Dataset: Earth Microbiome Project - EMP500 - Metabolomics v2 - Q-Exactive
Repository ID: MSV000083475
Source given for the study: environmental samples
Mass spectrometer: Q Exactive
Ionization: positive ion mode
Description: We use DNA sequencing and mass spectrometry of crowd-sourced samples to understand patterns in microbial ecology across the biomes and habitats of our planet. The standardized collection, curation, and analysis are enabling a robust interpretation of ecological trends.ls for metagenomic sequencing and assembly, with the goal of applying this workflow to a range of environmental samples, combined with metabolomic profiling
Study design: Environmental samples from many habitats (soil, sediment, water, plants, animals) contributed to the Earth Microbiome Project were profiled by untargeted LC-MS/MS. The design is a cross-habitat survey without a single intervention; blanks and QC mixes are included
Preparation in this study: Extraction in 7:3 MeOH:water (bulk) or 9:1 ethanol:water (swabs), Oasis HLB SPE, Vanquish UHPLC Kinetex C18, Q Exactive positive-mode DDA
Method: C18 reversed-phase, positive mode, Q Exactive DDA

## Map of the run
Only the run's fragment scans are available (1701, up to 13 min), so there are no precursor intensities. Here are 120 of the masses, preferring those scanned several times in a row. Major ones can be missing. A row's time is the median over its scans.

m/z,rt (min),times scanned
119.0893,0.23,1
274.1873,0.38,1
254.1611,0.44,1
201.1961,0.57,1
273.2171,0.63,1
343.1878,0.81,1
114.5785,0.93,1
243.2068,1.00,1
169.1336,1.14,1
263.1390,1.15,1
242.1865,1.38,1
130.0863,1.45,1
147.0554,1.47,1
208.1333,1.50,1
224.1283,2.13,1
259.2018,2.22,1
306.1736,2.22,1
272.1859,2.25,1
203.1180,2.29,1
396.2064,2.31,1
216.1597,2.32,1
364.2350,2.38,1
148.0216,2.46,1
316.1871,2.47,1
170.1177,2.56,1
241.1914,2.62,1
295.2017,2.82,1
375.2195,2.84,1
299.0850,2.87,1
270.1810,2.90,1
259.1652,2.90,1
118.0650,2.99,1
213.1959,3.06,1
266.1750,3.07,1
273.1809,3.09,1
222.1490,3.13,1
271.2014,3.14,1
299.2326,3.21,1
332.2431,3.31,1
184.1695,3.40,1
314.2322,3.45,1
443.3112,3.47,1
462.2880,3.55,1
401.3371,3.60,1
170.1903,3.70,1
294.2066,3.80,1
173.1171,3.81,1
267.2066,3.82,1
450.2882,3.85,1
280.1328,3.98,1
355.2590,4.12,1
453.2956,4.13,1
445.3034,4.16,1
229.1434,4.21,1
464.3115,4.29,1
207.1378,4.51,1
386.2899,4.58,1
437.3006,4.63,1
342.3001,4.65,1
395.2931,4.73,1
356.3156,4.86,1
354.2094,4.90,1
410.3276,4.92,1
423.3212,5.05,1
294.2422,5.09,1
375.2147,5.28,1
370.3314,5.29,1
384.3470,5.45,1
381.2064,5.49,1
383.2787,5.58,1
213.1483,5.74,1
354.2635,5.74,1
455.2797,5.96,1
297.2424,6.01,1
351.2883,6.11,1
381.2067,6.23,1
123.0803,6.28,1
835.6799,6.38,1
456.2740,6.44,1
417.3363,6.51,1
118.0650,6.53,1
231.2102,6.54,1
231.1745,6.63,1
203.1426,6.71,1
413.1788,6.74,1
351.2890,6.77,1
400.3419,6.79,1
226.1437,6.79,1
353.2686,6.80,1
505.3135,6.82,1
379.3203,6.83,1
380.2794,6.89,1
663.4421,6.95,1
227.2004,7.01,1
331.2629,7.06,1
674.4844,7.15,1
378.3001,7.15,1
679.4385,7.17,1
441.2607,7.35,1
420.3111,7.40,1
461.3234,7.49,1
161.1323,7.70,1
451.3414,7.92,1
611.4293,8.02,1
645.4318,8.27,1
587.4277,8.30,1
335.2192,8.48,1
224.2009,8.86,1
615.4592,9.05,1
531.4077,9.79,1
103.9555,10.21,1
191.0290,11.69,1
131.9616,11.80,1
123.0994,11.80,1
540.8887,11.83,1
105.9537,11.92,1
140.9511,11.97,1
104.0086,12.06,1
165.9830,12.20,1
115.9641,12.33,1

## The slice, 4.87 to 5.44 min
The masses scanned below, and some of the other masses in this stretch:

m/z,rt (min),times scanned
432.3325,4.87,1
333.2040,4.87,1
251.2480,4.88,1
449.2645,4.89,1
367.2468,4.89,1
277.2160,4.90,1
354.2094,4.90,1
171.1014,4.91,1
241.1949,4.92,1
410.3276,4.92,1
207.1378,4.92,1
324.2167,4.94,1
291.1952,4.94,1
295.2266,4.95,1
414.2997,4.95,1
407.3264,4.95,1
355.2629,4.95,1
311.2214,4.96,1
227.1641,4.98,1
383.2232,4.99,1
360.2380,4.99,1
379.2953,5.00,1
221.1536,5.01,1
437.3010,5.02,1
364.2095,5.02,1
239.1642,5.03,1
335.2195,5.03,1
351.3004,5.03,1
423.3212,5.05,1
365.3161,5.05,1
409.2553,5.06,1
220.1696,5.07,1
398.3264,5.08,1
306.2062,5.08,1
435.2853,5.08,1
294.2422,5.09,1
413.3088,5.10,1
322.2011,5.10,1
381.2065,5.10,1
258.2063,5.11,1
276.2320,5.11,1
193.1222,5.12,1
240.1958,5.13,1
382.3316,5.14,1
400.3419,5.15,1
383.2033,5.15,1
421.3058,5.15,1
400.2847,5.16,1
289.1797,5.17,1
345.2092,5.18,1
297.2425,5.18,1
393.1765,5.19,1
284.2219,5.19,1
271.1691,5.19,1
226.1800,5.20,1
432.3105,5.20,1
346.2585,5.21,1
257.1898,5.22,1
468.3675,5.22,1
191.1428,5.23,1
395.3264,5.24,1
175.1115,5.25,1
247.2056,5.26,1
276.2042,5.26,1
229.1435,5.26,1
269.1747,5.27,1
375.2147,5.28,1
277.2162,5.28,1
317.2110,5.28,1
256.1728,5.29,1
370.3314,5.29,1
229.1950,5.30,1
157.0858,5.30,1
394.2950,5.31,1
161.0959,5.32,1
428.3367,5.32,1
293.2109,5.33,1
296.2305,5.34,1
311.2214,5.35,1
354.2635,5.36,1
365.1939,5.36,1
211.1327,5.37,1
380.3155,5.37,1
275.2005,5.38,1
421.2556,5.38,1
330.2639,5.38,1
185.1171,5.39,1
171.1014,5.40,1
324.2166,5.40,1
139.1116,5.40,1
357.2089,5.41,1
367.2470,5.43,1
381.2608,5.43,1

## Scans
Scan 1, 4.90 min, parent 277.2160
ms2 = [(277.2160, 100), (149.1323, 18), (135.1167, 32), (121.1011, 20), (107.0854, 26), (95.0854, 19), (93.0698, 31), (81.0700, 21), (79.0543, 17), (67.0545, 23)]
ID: The ion is C18H29O2+. Confidence 1.00. Likely class: Fatty Acyls.
Fragment ions:
- 277.2160: precursor
- 149.1323: C11H17+
- 135.1167: C10H15+
- 107.0854: C8H11+
- 95.0854: C7H11+
- 93.0698: C7H9+
- 81.0700: C6H9+
- 79.0543: C6H7+
- 67.0545: C5H7+

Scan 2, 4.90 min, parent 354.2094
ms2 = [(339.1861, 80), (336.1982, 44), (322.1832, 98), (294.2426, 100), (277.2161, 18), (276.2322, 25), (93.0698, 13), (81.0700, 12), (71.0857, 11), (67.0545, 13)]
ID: Ion C19H32NO3S+; neutral C19H31NO3S, RDBE 5; structure open.
Fragment ions:
- 339.1861: C18H29NO3S+•
- 336.1982: C19H30NO2S+
- 322.1832: C18H28NO2S+
- 294.2426: C18H32NO2+
- 277.2161: C18H29O2+
- 276.2322: C18H30NO+
- 93.0698: C7H9+
- 81.0700: C6H9+
- 71.0857: C5H11+
- 67.0545: C5H7+

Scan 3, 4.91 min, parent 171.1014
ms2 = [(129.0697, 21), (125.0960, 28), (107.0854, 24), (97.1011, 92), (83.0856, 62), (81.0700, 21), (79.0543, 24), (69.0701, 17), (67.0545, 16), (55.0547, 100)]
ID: The ion is C9H15O3+. Confidence 1.00.
Fragment ions:
- 125.0960: C8H13O+
- 107.0854: C8H11+
- 97.1011: C7H13+
- 83.0856: C6H11+
- 81.0700: C6H9+
- 79.0543: C6H7+
- 69.0701: C5H9+
- 67.0545: C5H7+
- 55.0547: C4H7+

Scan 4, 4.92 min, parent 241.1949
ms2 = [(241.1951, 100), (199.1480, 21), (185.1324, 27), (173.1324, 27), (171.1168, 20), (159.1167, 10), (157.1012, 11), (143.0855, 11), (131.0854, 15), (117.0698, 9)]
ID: The ion is C18H25+. Confidence 0.99.
Fragment ions:
- 241.1951: precursor
- 199.1480: C15H19+
- 185.1324: C14H17+
- 173.1324: C13H17+
- 171.1168: C13H15+
- 159.1167: C12H15+
- 157.1012: C12H13+
- 143.0855: C11H11+
- 131.0854: C10H11+
- 117.0698: C9H9+

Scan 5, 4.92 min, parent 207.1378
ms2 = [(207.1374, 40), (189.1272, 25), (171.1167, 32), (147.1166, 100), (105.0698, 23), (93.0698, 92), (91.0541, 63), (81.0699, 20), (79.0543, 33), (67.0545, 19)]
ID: The ion is C13H19O2+. Confidence 1.00.
Fragment ions:
- 207.1374: precursor
- 189.1272: C13H17O+
- 171.1167: C13H15+
- 147.1166: C11H15+
- 105.0698: C8H9+
- 93.0698: C7H9+
- 91.0541: C7H7+
- 81.0699: C6H9+
- 79.0543: C6H7+
- 67.0545: C5H7+

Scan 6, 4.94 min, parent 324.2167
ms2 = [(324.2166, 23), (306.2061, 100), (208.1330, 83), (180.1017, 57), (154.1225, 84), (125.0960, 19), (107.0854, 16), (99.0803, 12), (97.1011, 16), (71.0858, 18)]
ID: Likely formula C18H29NO4 ([M+H]+, ion C18H30NO4+). Confidence 0.94.
Fragment ions:
- 324.2166: precursor
- 306.2061: C18H28NO3+
- 208.1330: C12H18NO2+
- 180.1017: C10H14NO2+
- 154.1225: C9H16NO+
- 125.0960: C8H13O+
- 107.0854: C8H11+
- 99.0803: C6H11O+
- 97.1011: C7H13+
- 71.0858: C5H11+

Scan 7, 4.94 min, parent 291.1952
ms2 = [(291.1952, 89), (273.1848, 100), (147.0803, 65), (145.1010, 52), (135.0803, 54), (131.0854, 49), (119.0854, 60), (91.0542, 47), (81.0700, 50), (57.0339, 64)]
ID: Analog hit: FA 18:2;O3 | [M+H-2H2O]+ | delta -2.0157 | -H2. Ion formula C18H27O3+. The link is tentative.
Fragment ions:
- 291.1952: precursor
- 273.1848: C18H25O2+
- 147.0803: C10H11O+
- 145.1010: C11H13+
- 135.0803: C9H11O+
- 131.0854: C10H11+
- 119.0854: C9H11+
- 91.0542: C7H7+
- 81.0700: C6H9+

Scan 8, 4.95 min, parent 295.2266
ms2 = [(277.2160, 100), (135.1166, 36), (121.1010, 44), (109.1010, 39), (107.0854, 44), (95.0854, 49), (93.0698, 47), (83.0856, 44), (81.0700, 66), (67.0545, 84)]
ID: The ion is C18H31O3+. Confidence 1.00.
Fragment ions:
- 277.2160: C18H29O2+
- 135.1166: C10H15+
- 109.1010: C8H13+
- 107.0854: C8H11+
- 95.0854: C7H11+
- 93.0698: C7H9+
- 83.0856: C6H11+
- 81.0700: C6H9+
- 67.0545: C5H7+

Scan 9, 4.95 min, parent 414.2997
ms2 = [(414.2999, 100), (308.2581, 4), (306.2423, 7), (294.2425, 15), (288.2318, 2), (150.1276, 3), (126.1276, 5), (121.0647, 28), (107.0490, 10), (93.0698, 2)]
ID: The ion is C26H40NO3+. Confidence 0.98.
Fragment ions:
- 414.2999: precursor
- 308.2581: C19H34NO2+
- 306.2423: C19H32NO2+
- 294.2425: C18H32NO2+
- 288.2318: C19H30NO+
- 150.1276: C10H16N+
- 126.1276: C8H16N+
- 121.0647: C8H9O+
- 107.0490: C7H7O+
- 93.0698: C7H9+

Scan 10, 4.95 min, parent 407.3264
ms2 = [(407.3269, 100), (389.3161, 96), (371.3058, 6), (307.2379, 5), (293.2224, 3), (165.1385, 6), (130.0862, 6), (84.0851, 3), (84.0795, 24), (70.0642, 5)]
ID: The ion is C24H43N2O3+. Confidence 0.99.
Fragment ions:
- 407.3269: precursor
- 389.3161: C24H41N2O2+
- 371.3058: C24H39N2O+
- 307.2379: C18H31N2O2+
- 165.1385: C10H17N2+
- 130.0862: C6H12NO2+
- 70.0642: C4H8N+

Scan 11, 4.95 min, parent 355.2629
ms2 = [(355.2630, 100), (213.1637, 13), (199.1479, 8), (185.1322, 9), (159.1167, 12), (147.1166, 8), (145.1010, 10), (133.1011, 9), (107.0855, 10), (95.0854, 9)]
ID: The ion is C24H35O2+. Confidence 1.00. Likely class: Steroids and steroid derivatives.
Fragment ions:
- 355.2630: precursor
- 213.1637: C16H21+
- 199.1479: C15H19+
- 185.1322: C14H17+
- 159.1167: C12H15+
- 147.1166: C11H15+
- 145.1010: C11H13+
- 133.1011: C10H13+
- 107.0855: C8H11+
- 95.0854: C7H11+

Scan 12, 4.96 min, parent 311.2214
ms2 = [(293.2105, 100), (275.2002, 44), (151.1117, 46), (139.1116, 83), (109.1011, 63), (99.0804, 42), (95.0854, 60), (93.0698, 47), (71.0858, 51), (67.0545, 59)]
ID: The ion is C18H31O4+. Confidence 1.00.
Fragment ions:
- 293.2105: C18H29O3+
- 275.2002: C18H27O2+
- 151.1117: C10H15O+
- 139.1116: C9H15O+
- 109.1011: C8H13+
- 99.0804: C6H11O+
- 95.0854: C7H11+
- 93.0698: C7H9+
- 71.0858: C5H11+
- 67.0545: C5H7+

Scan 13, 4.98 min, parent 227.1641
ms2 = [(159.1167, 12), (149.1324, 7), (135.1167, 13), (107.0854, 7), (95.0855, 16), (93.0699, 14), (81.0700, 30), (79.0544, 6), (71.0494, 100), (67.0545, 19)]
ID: The ion is C13H23O3+. Confidence 1.00.
Fragment ions:
- 159.1167: C12H15+
- 149.1324: C11H17+
- 135.1167: C10H15+
- 107.0854: C8H11+
- 95.0855: C7H11+
- 93.0699: C7H9+
- 81.0700: C6H9+
- 79.0544: C6H7+
- 71.0494: C4H7O+
- 67.0545: C5H7+

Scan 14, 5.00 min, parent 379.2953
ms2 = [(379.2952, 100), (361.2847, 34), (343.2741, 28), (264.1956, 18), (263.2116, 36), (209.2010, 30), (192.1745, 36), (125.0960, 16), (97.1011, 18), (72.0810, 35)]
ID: The ion is C22H39N2O3+. Confidence 0.98.
Fragment ions:
- 379.2952: precursor
- 361.2847: C22H37N2O2+
- 343.2741: C22H35N2O+
- 264.1956: C16H26NO2+
- 263.2116: C16H27N2O+
- 209.2010: C13H25N2+
- 192.1745: C13H22N+
- 125.0960: C8H13O+
- 97.1011: C7H13+
- 72.0810: C4H10N+

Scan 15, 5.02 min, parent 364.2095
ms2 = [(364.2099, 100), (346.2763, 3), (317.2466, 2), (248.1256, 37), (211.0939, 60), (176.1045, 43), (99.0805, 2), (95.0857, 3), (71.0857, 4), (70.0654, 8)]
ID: Likely formula C18H31NO5 ([M+Na]+, ion C18H31NNaO5+). Confidence 0.98.
Fragment ions:
- 364.2099: precursor
- 248.1256: C12H19NNaO3+
- 211.0939: C9H16NaO4+
- 176.1045: C9H15NNaO+
- 99.0805: C6H11O+
- 95.0857: C7H11+
- 71.0857: C5H11+
- 70.0654: C4H8N+

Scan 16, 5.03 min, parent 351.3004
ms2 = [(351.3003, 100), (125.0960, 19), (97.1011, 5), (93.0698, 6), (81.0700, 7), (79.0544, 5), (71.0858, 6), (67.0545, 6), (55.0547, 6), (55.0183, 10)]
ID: Best ion formula, uncertain: C21H39N2O2+. Confidence 0.55.
Fragment ions:
- 351.3003: precursor
- 125.0960: C8H13O+
- 97.1011: C7H13+
- 93.0698: C7H9+
- 81.0700: C6H9+
- 79.0544: C6H7+
- 71.0858: C5H11+
- 67.0545: C5H7+
- 55.0547: C4H7+
- 55.0183: C3H3O+

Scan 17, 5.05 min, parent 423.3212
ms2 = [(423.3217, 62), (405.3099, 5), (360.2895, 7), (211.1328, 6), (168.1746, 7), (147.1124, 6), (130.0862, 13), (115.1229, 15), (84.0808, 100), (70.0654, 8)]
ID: The ion is C24H43N2O4+. Confidence 0.97. Likely class: Carboxylic acids and derivatives.
Fragment ions:
- 423.3217: precursor
- 405.3099: C24H41N2O3+
- 360.2895: C23H38NO2+
- 211.1328: C12H19O3+
- 168.1746: C11H22N+
- 147.1124: C6H15N2O2+
- 130.0862: C6H12NO2+
- 115.1229: C6H15N2+
- 84.0808: C5H10N+
- 70.0654: C4H8N+

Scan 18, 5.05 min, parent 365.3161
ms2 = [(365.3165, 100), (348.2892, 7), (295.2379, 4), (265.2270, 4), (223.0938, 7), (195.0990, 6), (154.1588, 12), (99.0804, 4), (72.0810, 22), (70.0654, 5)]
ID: Best ion formula, uncertain: C22H41N2O2+. Confidence 0.89.
Fragment ions:
- 365.3165: precursor
- 348.2892: C22H38NO2+
- 295.2379: C17H31N2O2+
- 265.2270: C16H29N2O+
- 154.1588: C10H20N+
- 99.0804: C6H11O+
- 72.0810: C4H10N+
- 70.0654: C4H8N+

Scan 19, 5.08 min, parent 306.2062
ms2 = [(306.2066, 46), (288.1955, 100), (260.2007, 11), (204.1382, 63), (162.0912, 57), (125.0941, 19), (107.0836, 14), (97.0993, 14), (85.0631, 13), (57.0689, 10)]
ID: Likely formula C18H27NO3 ([M+H]+, ion C18H28NO3+). A better scan would help confirm this. Confidence 0.88.
Fragment ions:
- 306.2066: precursor
- 288.1955: C18H26NO2+
- 260.2007: C17H26NO+
- 204.1382: C13H18NO+
- 162.0912: C10H12NO+
- 57.0689: C4H9+

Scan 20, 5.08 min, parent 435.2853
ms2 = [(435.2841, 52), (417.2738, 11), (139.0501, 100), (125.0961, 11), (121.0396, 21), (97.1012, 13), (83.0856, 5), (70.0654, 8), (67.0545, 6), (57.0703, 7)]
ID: The ion is C24H39N2O5+. Confidence 0.97.
Fragment ions:
- 435.2841: precursor
- 417.2738: C24H37N2O4+
- 139.0501: C6H7N2O2+
- 125.0961: C8H13O+
- 121.0396: C6H5N2O+
- 97.1012: C7H13+
- 83.0856: C6H11+
- 70.0654: C4H8N+
- 67.0545: C5H7+
- 57.0703: C4H9+

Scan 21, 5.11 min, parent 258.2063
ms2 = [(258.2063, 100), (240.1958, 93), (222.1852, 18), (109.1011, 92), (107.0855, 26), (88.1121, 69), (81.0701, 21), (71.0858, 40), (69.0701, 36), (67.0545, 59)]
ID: The ion is C14H28NO3+. Confidence 0.99.
Fragment ions:
- 258.2063: precursor
- 240.1958: C14H26NO2+
- 222.1852: C14H24NO+
- 109.1011: C8H13+
- 107.0855: C8H11+
- 88.1121: C5H14N+
- 81.0701: C6H9+
- 71.0858: C5H11+
- 69.0701: C5H9+
- 67.0545: C5H7+

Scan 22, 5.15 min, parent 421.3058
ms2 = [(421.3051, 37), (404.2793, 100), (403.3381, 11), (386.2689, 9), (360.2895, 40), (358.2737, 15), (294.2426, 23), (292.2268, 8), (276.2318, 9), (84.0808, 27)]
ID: The ion is C24H41N2O4+. Confidence 0.97.
Fragment ions:
- 421.3051: precursor
- 404.2793: C24H38NO4+
- 386.2689: C24H36NO3+
- 360.2895: C23H38NO2+
- 358.2737: C23H36NO2+
- 294.2426: C18H32NO2+
- 292.2268: C18H30NO2+
- 276.2318: C18H30NO+
- 84.0808: C5H10N+

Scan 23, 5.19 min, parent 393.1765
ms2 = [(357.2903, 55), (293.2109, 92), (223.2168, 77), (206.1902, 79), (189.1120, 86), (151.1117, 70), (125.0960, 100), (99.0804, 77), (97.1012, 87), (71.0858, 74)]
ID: Small ions: 151.1117 C10H15O+, 125.0960 C8H13O+, 99.0804 C6H11O+, 97.1012 C7H13+, 71.0858 C5H11+. Formula: undetermined. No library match.

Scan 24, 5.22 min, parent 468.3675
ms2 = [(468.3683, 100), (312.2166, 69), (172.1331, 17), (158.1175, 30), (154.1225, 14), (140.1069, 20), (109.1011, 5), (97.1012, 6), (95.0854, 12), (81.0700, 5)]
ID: The ion is best explained as C27H50NO5+.
Fragment ions:
- 468.3683: precursor
- 312.2166: C17H30NO4+
- 172.1331: C9H18NO2+
- 158.1175: C8H16NO2+
- 154.1225: C9H16NO+
- 140.1069: C8H14NO+
- 109.1011: C8H13+
- 97.1012: C7H13+
- 95.0854: C7H11+
- 81.0700: C6H9+

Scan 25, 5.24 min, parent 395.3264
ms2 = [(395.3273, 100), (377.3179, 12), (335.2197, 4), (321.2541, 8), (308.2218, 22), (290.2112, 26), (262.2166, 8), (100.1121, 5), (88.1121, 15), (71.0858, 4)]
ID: Likely formula C23H42N2O3 ([M+H]+, ion C23H43N2O3+). A better scan would help confirm this. Confidence 0.87.
Fragment ions:
- 395.3273: precursor
- 321.2541: C19H33N2O2+
- 308.2218: C18H30NO3+
- 262.2166: C17H28NO+
- 100.1121: C6H14N+
- 88.1121: C5H14N+
- 71.0858: C5H11+

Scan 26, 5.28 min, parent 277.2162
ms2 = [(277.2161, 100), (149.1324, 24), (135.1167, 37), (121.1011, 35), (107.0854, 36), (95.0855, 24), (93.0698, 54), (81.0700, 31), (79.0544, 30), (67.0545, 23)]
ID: The ion is C18H29O2+. Confidence 1.00.
Fragment ions:
- 277.2161: precursor
- 149.1324: C11H17+
- 135.1167: C10H15+
- 107.0854: C8H11+
- 95.0855: C7H11+
- 93.0698: C7H9+
- 81.0700: C6H9+
- 79.0544: C6H7+
- 67.0545: C5H7+

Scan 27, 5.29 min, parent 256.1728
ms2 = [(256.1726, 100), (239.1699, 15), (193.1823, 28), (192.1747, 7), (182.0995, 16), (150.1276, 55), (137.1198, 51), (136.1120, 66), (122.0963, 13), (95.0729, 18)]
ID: Likely formula C14H25NOS ([M+H]+, ion C14H26NOS+). Confidence 0.76.
Fragment ions:
- 256.1726: precursor
- 192.1747: C13H22N+
- 182.0995: C10H16NS+
- 150.1276: C10H16N+
- 136.1120: C9H14N+
- 122.0963: C8H12N+

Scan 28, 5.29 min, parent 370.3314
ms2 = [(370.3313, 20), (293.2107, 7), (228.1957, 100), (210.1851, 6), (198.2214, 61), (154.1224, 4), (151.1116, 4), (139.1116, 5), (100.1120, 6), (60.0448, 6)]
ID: Likely formula C22H43NO3 ([M+H]+, ion C22H44NO3+). Confidence 0.70.
Fragment ions:
- 370.3313: precursor
- 228.1957: C13H26NO2+
- 210.1851: C13H24NO+
- 198.2214: C13H28N+
- 154.1224: C9H16NO+
- 151.1116: C10H15O+
- 139.1116: C9H15O+
- 100.1120: C6H14N+
- 60.0448: C2H6NO+

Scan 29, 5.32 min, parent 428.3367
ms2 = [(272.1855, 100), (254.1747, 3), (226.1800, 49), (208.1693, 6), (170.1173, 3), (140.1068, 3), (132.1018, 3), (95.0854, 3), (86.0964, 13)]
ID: The ion is C24H46NO5+. Confidence 0.93.
Fragment ions:
- 272.1855: C14H26NO4+
- 226.1800: C13H24NO2+
- 208.1693: C13H22NO+
- 86.0964: C5H12N+

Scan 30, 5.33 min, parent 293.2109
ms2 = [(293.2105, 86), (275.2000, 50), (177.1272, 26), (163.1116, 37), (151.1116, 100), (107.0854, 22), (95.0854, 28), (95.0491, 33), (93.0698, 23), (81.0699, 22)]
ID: The ion is C18H29O3+. Confidence 1.00.
Fragment ions:
- 293.2105: precursor
- 275.2000: C18H27O2+
- 177.1272: C12H17O+
- 163.1116: C11H15O+
- 151.1116: C10H15O+
- 107.0854: C8H11+
- 95.0854: C7H11+
- 95.0491: C6H7O+
- 93.0698: C7H9+
- 81.0699: C6H9+

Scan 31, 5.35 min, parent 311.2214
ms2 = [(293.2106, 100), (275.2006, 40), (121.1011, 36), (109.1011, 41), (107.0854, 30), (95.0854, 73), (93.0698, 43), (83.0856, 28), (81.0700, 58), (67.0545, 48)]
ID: The ion is C18H31O4+. Confidence 1.00.
Fragment ions:
- 293.2106: C18H29O3+
- 275.2006: C18H27O2+
- 109.1011: C8H13+
- 107.0854: C8H11+
- 95.0854: C7H11+
- 93.0698: C7H9+
- 83.0856: C6H11+
- 81.0700: C6H9+
- 67.0545: C5H7+

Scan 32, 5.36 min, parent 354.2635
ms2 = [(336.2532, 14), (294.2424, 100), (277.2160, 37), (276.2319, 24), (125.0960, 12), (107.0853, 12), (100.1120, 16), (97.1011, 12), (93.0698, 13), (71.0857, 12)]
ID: The ion is C20H36NO4+. Confidence 0.99.
Fragment ions:
- 336.2532: C20H34NO3+
- 294.2424: C18H32NO2+
- 277.2160: C18H29O2+
- 276.2319: C18H30NO+
- 125.0960: C8H13O+
- 107.0853: C8H11+
- 100.1120: C6H14N+
- 97.1011: C7H13+
- 93.0698: C7H9+
- 71.0857: C5H11+

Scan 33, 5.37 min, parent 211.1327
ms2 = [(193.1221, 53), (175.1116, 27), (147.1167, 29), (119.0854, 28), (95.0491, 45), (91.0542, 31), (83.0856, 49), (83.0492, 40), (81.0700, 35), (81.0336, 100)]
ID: The ion is C12H19O3+. Confidence 1.00.
Fragment ions:
- 193.1221: C12H17O2+
- 175.1116: C12H15O+
- 147.1167: C11H15+
- 119.0854: C9H11+
- 95.0491: C6H7O+
- 91.0542: C7H7+
- 83.0856: C6H11+
- 83.0492: C5H7O+
- 81.0700: C6H9+
- 81.0336: C5H5O+

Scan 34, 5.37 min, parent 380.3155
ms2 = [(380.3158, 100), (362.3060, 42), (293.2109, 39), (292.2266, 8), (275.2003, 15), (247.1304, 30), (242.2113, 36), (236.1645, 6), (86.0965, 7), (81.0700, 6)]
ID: Likely formula C23H41NO3 ([M+H]+, ion C23H42NO3+). Confidence 0.70.
Fragment ions:
- 380.3158: precursor
- 362.3060: C23H40NO2+
- 293.2109: C18H29O3+
- 292.2266: C18H30NO2+
- 242.2113: C14H28NO2+
- 236.1645: C14H22NO2+
- 86.0965: C5H12N+
- 81.0700: C6H9+

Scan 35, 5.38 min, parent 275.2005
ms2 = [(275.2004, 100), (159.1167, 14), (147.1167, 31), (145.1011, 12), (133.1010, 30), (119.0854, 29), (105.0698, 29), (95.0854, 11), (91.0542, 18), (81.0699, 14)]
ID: The ion is C18H27O2+. Confidence 1.00.
Fragment ions:
- 275.2004: precursor
- 159.1167: C12H15+
- 147.1167: C11H15+
- 145.1011: C11H13+
- 133.1010: C10H13+
- 119.0854: C9H11+
- 105.0698: C8H9+
- 95.0854: C7H11+
- 91.0542: C7H7+
- 81.0699: C6H9+

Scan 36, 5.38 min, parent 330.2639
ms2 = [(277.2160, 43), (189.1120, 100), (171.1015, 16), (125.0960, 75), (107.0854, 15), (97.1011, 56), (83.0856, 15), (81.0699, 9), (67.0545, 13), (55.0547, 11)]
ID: Likely formula C18H32O4 ([M+NH4]+, ion C18H36NO4+). Confidence 0.98.
Fragment ions:
- 277.2160: C18H29O2+
- 189.1120: C9H17O4+
- 171.1015: C9H15O3+
- 125.0960: C8H13O+
- 107.0854: C8H11+
- 97.1011: C7H13+
- 83.0856: C6H11+
- 81.0699: C6H9+
- 67.0545: C5H7+
- 55.0547: C4H7+

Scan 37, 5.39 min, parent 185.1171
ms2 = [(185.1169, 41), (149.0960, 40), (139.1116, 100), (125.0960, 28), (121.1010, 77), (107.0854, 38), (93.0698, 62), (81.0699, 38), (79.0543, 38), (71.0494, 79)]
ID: The ion is C10H17O3+. Confidence 1.00.
Fragment ions:
- 185.1169: precursor
- 149.0960: C10H13O+
- 139.1116: C9H15O+
- 125.0960: C8H13O+
- 107.0854: C8H11+
- 93.0698: C7H9+
- 81.0699: C6H9+
- 79.0543: C6H7+
- 71.0494: C4H7O+

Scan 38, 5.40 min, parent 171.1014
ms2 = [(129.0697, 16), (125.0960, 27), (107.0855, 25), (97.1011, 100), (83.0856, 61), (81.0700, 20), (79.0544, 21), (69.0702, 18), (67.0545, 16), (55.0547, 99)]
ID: The ion is C9H15O3+. Confidence 1.00. Likely class: Lactones.
Fragment ions:
- 125.0960: C8H13O+
- 107.0855: C8H11+
- 97.1011: C7H13+
- 83.0856: C6H11+
- 81.0700: C6H9+
- 79.0544: C6H7+
- 69.0702: C5H9+
- 67.0545: C5H7+
- 55.0547: C4H7+

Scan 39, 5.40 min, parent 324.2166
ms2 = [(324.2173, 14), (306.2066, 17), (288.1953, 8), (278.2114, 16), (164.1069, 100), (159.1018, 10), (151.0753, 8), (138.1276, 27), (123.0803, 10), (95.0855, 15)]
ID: Likely formula C18H29NO4 ([M+H]+, ion C18H30NO4+). Confidence 0.91.
Fragment ions:
- 324.2173: precursor
- 306.2066: C18H28NO3+
- 288.1953: C18H26NO2+
- 278.2114: C17H28NO2+
- 164.1069: C10H14NO+
- 159.1018: C8H15O3+
- 151.0753: C9H11O2+
- 138.1276: C9H16N+
- 123.0803: C8H11O+
- 95.0855: C7H11+

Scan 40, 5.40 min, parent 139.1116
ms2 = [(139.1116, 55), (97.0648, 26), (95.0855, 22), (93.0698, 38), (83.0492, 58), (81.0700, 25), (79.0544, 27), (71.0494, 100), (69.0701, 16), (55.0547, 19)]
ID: The ion is C9H15O+. Confidence 1.00.
Fragment ions:
- 139.1116: precursor
- 97.0648: C6H9O+
- 95.0855: C7H11+
- 93.0698: C7H9+
- 83.0492: C5H7O+
- 81.0700: C6H9+
- 79.0544: C6H7+
- 71.0494: C4H7O+
- 69.0701: C5H9+
- 55.0547: C4H7+

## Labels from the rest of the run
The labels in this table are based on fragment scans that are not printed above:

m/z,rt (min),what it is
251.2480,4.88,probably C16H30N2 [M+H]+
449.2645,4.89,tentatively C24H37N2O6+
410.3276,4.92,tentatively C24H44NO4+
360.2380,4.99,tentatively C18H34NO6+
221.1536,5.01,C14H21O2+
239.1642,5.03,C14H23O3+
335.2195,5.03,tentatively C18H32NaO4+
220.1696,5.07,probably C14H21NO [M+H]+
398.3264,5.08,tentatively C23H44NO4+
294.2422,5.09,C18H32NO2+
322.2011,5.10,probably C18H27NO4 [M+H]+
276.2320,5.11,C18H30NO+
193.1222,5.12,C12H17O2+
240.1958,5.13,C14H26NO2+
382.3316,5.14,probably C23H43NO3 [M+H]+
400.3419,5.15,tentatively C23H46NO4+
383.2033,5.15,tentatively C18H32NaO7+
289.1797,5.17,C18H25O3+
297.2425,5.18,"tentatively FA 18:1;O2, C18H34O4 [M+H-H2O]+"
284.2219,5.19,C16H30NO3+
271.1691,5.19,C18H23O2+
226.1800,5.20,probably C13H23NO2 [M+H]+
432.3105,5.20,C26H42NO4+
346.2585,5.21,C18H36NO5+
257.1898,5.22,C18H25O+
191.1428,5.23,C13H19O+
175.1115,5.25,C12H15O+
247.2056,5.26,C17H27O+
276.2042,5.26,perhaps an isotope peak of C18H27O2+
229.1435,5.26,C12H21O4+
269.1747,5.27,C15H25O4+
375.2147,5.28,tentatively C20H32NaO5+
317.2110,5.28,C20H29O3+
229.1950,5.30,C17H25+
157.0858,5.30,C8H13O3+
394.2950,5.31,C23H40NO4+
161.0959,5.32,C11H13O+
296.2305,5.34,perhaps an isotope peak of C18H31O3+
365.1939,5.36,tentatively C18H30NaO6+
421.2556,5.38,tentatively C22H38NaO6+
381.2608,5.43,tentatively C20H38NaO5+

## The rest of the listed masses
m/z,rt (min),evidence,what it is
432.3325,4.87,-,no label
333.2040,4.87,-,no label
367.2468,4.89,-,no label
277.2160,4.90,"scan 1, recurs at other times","C18H29O2+ (perhaps background, or a peak's tail)"
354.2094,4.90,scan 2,C19H32NO3S+
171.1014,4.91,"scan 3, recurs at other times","C9H15O3+ (perhaps background, or a peak's tail)"
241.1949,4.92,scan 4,C18H25+
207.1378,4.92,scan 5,C13H19O2+
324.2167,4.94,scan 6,probably C18H29NO4 [M+H]+
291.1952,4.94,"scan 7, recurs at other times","C18H27O3+ (perhaps background, or a peak's tail)"
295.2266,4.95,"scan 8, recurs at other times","C18H31O3+ (perhaps background, or a peak's tail)"
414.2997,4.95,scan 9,C26H40NO3+
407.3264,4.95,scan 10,C24H43N2O3+
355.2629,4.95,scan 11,C24H35O2+
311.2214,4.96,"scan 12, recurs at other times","C18H31O4+ (perhaps background, or a peak's tail)"
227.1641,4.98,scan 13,C13H23O3+
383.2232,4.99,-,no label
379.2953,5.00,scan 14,C22H39N2O3+
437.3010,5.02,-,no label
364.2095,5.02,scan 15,probably C18H31NO5 [M+Na]+
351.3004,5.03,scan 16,tentatively C21H39N2O2+
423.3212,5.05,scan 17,C24H43N2O4+
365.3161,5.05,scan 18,tentatively C22H41N2O2+
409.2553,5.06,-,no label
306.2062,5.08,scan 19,probably C18H27NO3 [M+H]+
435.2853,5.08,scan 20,C24H39N2O5+
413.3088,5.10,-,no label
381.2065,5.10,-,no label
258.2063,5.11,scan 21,C14H28NO3+
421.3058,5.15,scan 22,C24H41N2O4+
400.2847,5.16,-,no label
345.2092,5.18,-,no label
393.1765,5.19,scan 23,no label
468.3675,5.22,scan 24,C27H50NO5+
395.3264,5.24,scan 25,probably C23H42N2O3 [M+H]+
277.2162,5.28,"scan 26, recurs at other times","C18H29O2+ (perhaps background, or a peak's tail)"
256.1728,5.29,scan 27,probably C14H25NOS [M+H]+
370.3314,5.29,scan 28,probably C22H43NO3 [M+H]+
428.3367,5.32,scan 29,C24H46NO5+
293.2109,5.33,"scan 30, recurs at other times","C18H29O3+ (perhaps background, or a peak's tail)"
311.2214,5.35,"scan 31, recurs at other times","C18H31O4+ (perhaps background, or a peak's tail)"
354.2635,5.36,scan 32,C20H36NO4+
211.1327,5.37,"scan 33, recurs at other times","C12H19O3+ (perhaps background, or a peak's tail)"
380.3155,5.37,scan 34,probably C23H41NO3 [M+H]+
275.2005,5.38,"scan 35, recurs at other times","C18H27O2+ (perhaps background, or a peak's tail)"
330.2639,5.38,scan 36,probably C18H32O4 [M+NH4]+
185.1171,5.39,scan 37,C10H17O3+
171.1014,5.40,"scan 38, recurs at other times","C9H15O3+ (perhaps background, or a peak's tail)"
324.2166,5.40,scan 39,probably C18H29NO4 [M+H]+
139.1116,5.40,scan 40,C9H15O+
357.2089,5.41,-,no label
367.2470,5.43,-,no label